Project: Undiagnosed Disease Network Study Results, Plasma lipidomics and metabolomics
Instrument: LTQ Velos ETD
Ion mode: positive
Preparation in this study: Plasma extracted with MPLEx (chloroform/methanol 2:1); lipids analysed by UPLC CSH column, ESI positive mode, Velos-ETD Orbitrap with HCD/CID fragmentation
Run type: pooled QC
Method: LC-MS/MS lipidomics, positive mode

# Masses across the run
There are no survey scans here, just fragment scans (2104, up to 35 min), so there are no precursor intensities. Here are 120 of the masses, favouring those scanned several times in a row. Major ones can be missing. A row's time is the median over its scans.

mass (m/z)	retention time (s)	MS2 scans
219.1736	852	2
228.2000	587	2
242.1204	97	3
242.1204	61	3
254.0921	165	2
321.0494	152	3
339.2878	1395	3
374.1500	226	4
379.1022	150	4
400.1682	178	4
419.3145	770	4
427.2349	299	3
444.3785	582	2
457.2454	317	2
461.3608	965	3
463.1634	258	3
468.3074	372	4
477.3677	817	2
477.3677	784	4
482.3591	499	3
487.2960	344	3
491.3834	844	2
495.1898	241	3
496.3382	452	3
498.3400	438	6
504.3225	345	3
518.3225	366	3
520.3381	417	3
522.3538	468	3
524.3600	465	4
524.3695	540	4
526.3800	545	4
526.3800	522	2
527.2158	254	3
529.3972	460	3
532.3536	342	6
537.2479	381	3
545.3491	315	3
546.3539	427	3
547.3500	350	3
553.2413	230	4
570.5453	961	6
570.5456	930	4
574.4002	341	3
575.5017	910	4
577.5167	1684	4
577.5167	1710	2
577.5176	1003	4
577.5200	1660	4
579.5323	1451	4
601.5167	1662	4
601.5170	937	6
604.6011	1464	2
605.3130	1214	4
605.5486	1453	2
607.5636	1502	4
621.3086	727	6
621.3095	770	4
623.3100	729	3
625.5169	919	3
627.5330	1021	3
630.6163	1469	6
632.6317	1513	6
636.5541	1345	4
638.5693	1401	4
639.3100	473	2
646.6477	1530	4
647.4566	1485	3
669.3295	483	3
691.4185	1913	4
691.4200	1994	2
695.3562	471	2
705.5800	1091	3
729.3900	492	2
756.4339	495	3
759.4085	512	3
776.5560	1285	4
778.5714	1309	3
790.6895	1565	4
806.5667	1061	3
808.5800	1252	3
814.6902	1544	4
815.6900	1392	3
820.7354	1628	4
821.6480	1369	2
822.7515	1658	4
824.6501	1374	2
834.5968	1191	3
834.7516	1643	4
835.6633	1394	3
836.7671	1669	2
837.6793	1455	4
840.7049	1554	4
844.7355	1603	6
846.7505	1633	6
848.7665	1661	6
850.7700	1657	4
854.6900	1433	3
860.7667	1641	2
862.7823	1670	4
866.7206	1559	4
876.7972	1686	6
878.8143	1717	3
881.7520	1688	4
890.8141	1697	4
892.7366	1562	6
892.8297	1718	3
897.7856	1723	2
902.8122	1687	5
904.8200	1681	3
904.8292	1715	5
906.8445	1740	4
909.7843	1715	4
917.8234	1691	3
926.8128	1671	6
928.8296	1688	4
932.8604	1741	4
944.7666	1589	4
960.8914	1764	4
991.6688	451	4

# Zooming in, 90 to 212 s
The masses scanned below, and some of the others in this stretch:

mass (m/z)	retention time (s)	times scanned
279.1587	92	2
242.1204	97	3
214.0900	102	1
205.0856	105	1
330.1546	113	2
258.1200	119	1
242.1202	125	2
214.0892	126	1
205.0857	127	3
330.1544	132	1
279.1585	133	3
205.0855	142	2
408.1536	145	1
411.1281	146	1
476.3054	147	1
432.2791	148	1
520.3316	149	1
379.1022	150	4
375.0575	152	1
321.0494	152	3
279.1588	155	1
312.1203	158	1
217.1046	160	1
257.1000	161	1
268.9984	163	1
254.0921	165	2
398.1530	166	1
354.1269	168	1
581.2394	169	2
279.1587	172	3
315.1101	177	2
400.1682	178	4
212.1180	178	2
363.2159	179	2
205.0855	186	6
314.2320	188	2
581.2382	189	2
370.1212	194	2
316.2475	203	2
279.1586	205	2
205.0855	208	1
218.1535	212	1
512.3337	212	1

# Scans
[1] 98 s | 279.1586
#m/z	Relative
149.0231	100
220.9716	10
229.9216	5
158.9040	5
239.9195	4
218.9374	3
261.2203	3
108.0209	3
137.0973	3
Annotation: Likely formula C16H22O4 ([M+H]+, ion C16H23O4+). Class: Benzene and substituted derivatives.
Annotated peaks:
  149.0231: C8H5O3+

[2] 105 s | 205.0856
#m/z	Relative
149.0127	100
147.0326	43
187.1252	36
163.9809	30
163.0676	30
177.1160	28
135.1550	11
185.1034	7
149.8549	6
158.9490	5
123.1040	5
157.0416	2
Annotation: Best ion formula, uncertain: C12H13O3+. This scan alone may not settle the call. Much of the strong signal is not assigned to this ion.

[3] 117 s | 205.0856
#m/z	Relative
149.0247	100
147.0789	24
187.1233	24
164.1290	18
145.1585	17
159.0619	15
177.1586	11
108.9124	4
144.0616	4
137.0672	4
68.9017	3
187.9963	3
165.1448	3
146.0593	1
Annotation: Best ion formula, uncertain: C12H13O3+. This scan alone may not settle the call.

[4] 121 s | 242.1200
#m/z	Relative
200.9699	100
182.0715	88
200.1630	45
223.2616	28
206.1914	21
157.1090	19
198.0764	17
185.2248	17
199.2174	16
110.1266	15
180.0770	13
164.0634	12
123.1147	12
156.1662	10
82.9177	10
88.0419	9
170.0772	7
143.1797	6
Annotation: Best ion formula, uncertain: C12H20NO2S+. This scan alone may not settle the call. Much of the strong signal is not assigned to this ion.

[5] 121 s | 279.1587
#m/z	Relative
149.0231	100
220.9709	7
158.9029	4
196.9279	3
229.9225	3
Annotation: Likely formula C16H22O4 ([M+H]+, ion C16H23O4+).
Annotated peaks:
  149.0231: C8H5O3+

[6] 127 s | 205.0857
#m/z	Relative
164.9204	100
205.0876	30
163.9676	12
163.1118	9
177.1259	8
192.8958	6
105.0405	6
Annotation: Reads as inorganic or metal-containing ion. This scan alone may not settle the call.

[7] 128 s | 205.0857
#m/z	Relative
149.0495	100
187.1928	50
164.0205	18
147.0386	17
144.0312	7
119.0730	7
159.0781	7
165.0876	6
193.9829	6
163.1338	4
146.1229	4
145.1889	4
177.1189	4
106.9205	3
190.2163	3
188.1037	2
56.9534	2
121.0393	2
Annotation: Best ion formula, uncertain: C12H13O3+. This scan alone may not settle the call. Much of the strong signal is not assigned to this ion.

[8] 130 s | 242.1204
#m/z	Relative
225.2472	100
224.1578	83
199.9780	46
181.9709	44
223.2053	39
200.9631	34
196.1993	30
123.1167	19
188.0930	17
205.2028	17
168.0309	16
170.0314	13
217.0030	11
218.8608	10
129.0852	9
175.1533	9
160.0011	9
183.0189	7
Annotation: Best ion formula, uncertain: C12H20NO2S+. This scan alone may not settle the call. Much of the strong signal is not assigned to this ion.

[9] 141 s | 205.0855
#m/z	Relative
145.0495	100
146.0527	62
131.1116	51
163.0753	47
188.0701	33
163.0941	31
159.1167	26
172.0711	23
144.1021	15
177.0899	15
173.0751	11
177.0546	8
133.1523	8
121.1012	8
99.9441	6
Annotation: Best ion formula, uncertain: C12H13O3+. This scan alone may not settle the call.

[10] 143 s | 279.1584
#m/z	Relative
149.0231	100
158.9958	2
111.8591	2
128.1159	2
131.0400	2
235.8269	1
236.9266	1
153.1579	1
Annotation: Likely formula C16H22O4 ([M+H]+, ion C16H23O4+). Class: Benzene and substituted derivatives.
Ranked candidates for C16H22O4 [M+H]+:
  Dibutyl phthalate, CCCCOC(=O)c1ccccc1C(=O)OCCCC, p=0.29
  Diisobutyl phthalate, CC(C)COC(=O)c1ccccc1C(=O)OCC(C)C, p=0.07
  Octyl hydrogen phthalate, CCCCCCCCOC(=O)c1ccccc1C(=O)O, p=0.06
  not listed, p=0.58
Annotated peaks:
  149.0231: C8H5O3+

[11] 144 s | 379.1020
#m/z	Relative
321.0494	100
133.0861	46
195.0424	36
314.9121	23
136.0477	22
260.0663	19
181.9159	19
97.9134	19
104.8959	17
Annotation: Small ions: 133.0861 C6H13O3+. Commonly read as 133.0861 (polyethylene glycol unit), though other structures fit. Candidate ion formulas, none certain: C19H15N4O5+ 0.25.

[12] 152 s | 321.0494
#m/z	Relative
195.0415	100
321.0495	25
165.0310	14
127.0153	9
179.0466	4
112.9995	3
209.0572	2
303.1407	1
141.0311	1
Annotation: Candidate ion formulas, none certain: C8H19O9P2+ 0.58. If right, neutral C8H18O9P2, [M+H]+. Assuming C8H19O9P2+: peaks explained: 195.0415 C6H12O5P+, 165.0310 C5H10O4P+, 127.0153 C2H8O4P+.

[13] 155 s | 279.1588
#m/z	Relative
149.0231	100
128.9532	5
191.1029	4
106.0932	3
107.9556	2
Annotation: Best ion formula, uncertain: C16H23O4+.
Ranked candidates for C16H22O4 [M+H]+:
  Dibutyl phthalate, CCCCOC(=O)c1ccccc1C(=O)OCCCC, p=0.27
  not listed, p=0.73
Annotated peaks:
  149.0231: C8H5O3+

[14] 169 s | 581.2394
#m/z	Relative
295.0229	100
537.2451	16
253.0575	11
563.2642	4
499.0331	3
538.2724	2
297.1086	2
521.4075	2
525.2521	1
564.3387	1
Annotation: Best ion formula, uncertain: C33H33N4O6+. Class: Tetrapyrroles and derivatives. This scan alone may not settle the call.
Annotated peaks:
  253.0575: C11H11NO6+•

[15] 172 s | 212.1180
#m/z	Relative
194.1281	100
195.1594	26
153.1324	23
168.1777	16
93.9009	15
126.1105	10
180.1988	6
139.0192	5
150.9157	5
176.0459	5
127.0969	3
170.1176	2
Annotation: Best ion formula, uncertain: C13H14N3+. This scan alone may not settle the call.

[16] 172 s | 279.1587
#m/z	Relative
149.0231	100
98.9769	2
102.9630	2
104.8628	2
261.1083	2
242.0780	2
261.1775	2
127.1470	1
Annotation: Likely formula C16H22O4 ([M+H]+, ion C16H23O4+).
Ranked candidates for C16H22O4 [M+H]+:
  Dibutyl phthalate, CCCCOC(=O)c1ccccc1C(=O)OCCCC, p=0.18
  Diisobutyl phthalate, CC(C)COC(=O)c1ccccc1C(=O)OCC(C)C, p=0.06
  Octyl hydrogen phthalate, CCCCCCCCOC(=O)c1ccccc1C(=O)O, p=0.05
  not listed, p=0.71
Annotated peaks:
  149.0231: C8H5O3+

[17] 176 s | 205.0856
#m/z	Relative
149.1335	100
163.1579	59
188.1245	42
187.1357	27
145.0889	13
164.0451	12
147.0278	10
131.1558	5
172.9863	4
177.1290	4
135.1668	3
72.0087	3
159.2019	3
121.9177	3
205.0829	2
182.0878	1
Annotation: Best ion formula, uncertain: C12H13O3+. This scan alone may not settle the call. Much of the strong signal is not assigned to this ion.

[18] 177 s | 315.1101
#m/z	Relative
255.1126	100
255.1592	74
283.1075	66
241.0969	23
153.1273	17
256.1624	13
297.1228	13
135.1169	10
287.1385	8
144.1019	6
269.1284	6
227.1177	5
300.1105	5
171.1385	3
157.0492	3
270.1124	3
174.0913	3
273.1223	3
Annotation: Small ions: 153.1273 C10H17O+, 144.1019 C7H14NO2+, 135.1169 C10H15+.

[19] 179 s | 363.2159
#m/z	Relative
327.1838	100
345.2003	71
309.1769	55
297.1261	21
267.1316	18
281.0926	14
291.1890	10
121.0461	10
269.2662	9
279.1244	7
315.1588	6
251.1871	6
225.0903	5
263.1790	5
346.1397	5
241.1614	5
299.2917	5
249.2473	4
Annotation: Composition C21H31O5+; not identified further. This scan alone may not settle the call. Much of the strong signal is not assigned to this ion.

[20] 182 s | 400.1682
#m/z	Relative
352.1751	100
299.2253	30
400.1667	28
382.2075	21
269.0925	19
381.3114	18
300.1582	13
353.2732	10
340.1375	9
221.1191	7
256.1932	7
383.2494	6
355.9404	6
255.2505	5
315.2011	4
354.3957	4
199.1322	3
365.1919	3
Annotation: Composition C21H26N3O3S+; not identified further. This scan alone may not settle the call.

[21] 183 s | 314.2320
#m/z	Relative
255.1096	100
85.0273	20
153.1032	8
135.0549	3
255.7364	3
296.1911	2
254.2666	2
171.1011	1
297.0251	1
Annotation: Best ion formula, uncertain: C17H32NO4+. This scan alone may not settle the call. Much of the strong signal is not assigned to this ion.

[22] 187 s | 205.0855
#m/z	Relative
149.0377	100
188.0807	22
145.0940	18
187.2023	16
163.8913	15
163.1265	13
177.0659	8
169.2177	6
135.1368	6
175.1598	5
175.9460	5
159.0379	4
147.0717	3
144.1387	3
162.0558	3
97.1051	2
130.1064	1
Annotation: Best ion formula, uncertain: C12H13O3+. This scan alone may not settle the call.

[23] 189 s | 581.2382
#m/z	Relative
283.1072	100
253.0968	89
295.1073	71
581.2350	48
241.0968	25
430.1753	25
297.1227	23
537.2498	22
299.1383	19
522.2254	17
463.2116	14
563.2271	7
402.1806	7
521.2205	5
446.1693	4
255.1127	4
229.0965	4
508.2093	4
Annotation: Likely formula C33H32N4O6 ([M+H]+, ion C33H33N4O6+).
Ranked candidates for C33H32N4O6 [M+H]+:
  C#CC1=C(C)C(=O)NC1=Cc1[nH]c(C=C2N=C(C=C3NC(=O)C(C=C)=C3C)C(C)=C2CCC(=O)O)c(CCC(=O)O)c1C (in silico), p=0.07
  C=CC1=C(C)C(=Cc2[nH]c(C=C3NC(=O)C(C=CC(=O)O)=C3C)c(C)c2C=C)N=C1C=C1NC(=O)C(CCC(=O)O)=C1C (in silico), p=0.03
  not listed, p=0.90
Annotated peaks:
  229.0965: C13H13N2O2+
  241.0968: C14H13N2O2+
  253.0968: C15H13N2O2+
  255.1127: C15H15N2O2+
  283.1072: C16H15N2O3+
  295.1073: C17H15N2O3+
  297.1227: C17H17N2O3+
  299.1383: C17H19N2O3+
  402.1806: C24H24N3O3+
  430.1753: C25H24N3O4+
  446.1693: C25H24N3O5+
  537.2498: C32H33N4O4+ loss of CO2
  563.2271: C33H31N4O5+ loss of H2O
  581.2350: precursor

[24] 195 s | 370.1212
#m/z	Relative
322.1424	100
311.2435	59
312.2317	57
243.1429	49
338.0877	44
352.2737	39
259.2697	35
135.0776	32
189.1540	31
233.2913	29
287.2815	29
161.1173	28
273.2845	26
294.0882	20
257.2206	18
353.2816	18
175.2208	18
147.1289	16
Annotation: Small ions: 161.1173 C8H17O3+.

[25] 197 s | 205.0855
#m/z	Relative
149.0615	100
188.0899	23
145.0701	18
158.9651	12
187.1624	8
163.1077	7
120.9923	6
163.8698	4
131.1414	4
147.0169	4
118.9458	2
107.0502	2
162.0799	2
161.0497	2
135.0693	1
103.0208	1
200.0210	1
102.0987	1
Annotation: Composition C12H13O3+; not identified further. This scan alone may not settle the call. Much of the strong signal is not assigned to this ion.

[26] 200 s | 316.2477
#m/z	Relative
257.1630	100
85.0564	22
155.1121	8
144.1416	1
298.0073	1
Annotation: Composition C17H34NO4+; not identified further. This scan alone may not settle the call.

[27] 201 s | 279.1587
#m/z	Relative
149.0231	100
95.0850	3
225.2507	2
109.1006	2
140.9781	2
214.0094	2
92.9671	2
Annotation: Tentatively Dibutyl phthalate, CCCCOC(=O)c1ccccc1C(=O)OCCCC or a related isomer (C16H22O4, [M+H]+). Class: Benzene and substituted derivatives.
Annotated peaks:
  149.0231: C8H5O3+

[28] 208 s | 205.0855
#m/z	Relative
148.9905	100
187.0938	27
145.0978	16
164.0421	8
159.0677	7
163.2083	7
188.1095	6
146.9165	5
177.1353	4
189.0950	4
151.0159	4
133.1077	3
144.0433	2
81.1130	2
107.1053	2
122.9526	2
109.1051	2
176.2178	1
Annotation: Best ion formula, uncertain: C12H13O3+. This scan alone may not settle the call. Much of the strong signal is not assigned to this ion.

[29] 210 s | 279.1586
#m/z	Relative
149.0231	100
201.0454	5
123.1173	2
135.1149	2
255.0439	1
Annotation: Likely formula C16H22O4 ([M+H]+, ion C16H23O4+). Class: Benzene and substituted derivatives.
Annotated peaks:
  149.0231: C8H5O3+

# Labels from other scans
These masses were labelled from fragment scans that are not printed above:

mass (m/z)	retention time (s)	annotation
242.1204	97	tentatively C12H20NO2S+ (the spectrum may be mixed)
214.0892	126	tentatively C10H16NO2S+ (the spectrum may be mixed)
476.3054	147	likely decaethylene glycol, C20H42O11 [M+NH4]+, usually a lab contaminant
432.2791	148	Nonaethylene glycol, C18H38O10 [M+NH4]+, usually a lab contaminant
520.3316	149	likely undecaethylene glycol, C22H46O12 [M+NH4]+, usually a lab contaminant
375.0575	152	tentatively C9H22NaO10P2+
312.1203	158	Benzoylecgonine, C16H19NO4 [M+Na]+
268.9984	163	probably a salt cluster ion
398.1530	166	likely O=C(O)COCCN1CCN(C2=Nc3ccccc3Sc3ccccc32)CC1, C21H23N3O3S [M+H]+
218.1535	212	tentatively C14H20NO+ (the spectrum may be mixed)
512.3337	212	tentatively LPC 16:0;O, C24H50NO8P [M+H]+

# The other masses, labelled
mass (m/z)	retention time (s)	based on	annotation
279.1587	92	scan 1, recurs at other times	probably C16H22O4 [M+H]+ (perhaps background, or a peak's tail)
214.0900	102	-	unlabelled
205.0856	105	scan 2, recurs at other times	tentatively C12H13O3+ (the spectrum may be mixed) (perhaps background, or a peak's tail)
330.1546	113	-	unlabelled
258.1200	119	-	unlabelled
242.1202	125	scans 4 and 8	tentatively C12H20NO2S+ (the spectrum may be mixed)
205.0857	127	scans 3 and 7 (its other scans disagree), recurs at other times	tentatively C12H13O3+ (perhaps background, or a peak's tail)
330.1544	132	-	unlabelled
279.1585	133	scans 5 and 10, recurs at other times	probably C16H22O4 [M+H]+ (perhaps background, or a peak's tail)
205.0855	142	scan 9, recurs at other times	tentatively C12H13O3+ (perhaps background, or a peak's tail)
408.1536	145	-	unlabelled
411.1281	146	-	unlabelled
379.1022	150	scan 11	unlabelled
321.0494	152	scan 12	unlabelled
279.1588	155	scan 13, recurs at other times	tentatively C16H23O4+ (perhaps background, or a peak's tail)
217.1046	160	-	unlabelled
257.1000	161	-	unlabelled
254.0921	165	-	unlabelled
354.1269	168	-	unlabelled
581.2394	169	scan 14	tentatively C33H33N4O6+
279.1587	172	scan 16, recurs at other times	probably C16H22O4 [M+H]+ (perhaps background, or a peak's tail)
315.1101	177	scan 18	unlabelled
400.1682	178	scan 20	probably C21H26N3O3S+
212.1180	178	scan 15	tentatively C13H14N3+
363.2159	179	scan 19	probably C21H31O5+ (the spectrum may be mixed)
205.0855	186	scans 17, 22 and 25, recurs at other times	tentatively C12H13O3+ (the spectrum may be mixed) (perhaps background, or a peak's tail)
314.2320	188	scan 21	tentatively C17H32NO4+ (the spectrum may be mixed)
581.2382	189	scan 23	probably C33H32N4O6 [M+H]+
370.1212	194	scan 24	unlabelled
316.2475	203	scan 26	probably C17H34NO4+
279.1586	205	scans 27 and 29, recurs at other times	tentatively Dibutyl phthalate or an isomer, C16H22O4 [M+H]+, usually a lab contaminant (perhaps background, or a peak's tail)
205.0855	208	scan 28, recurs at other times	tentatively C12H13O3+ (the spectrum may be mixed) (perhaps background, or a peak's tail)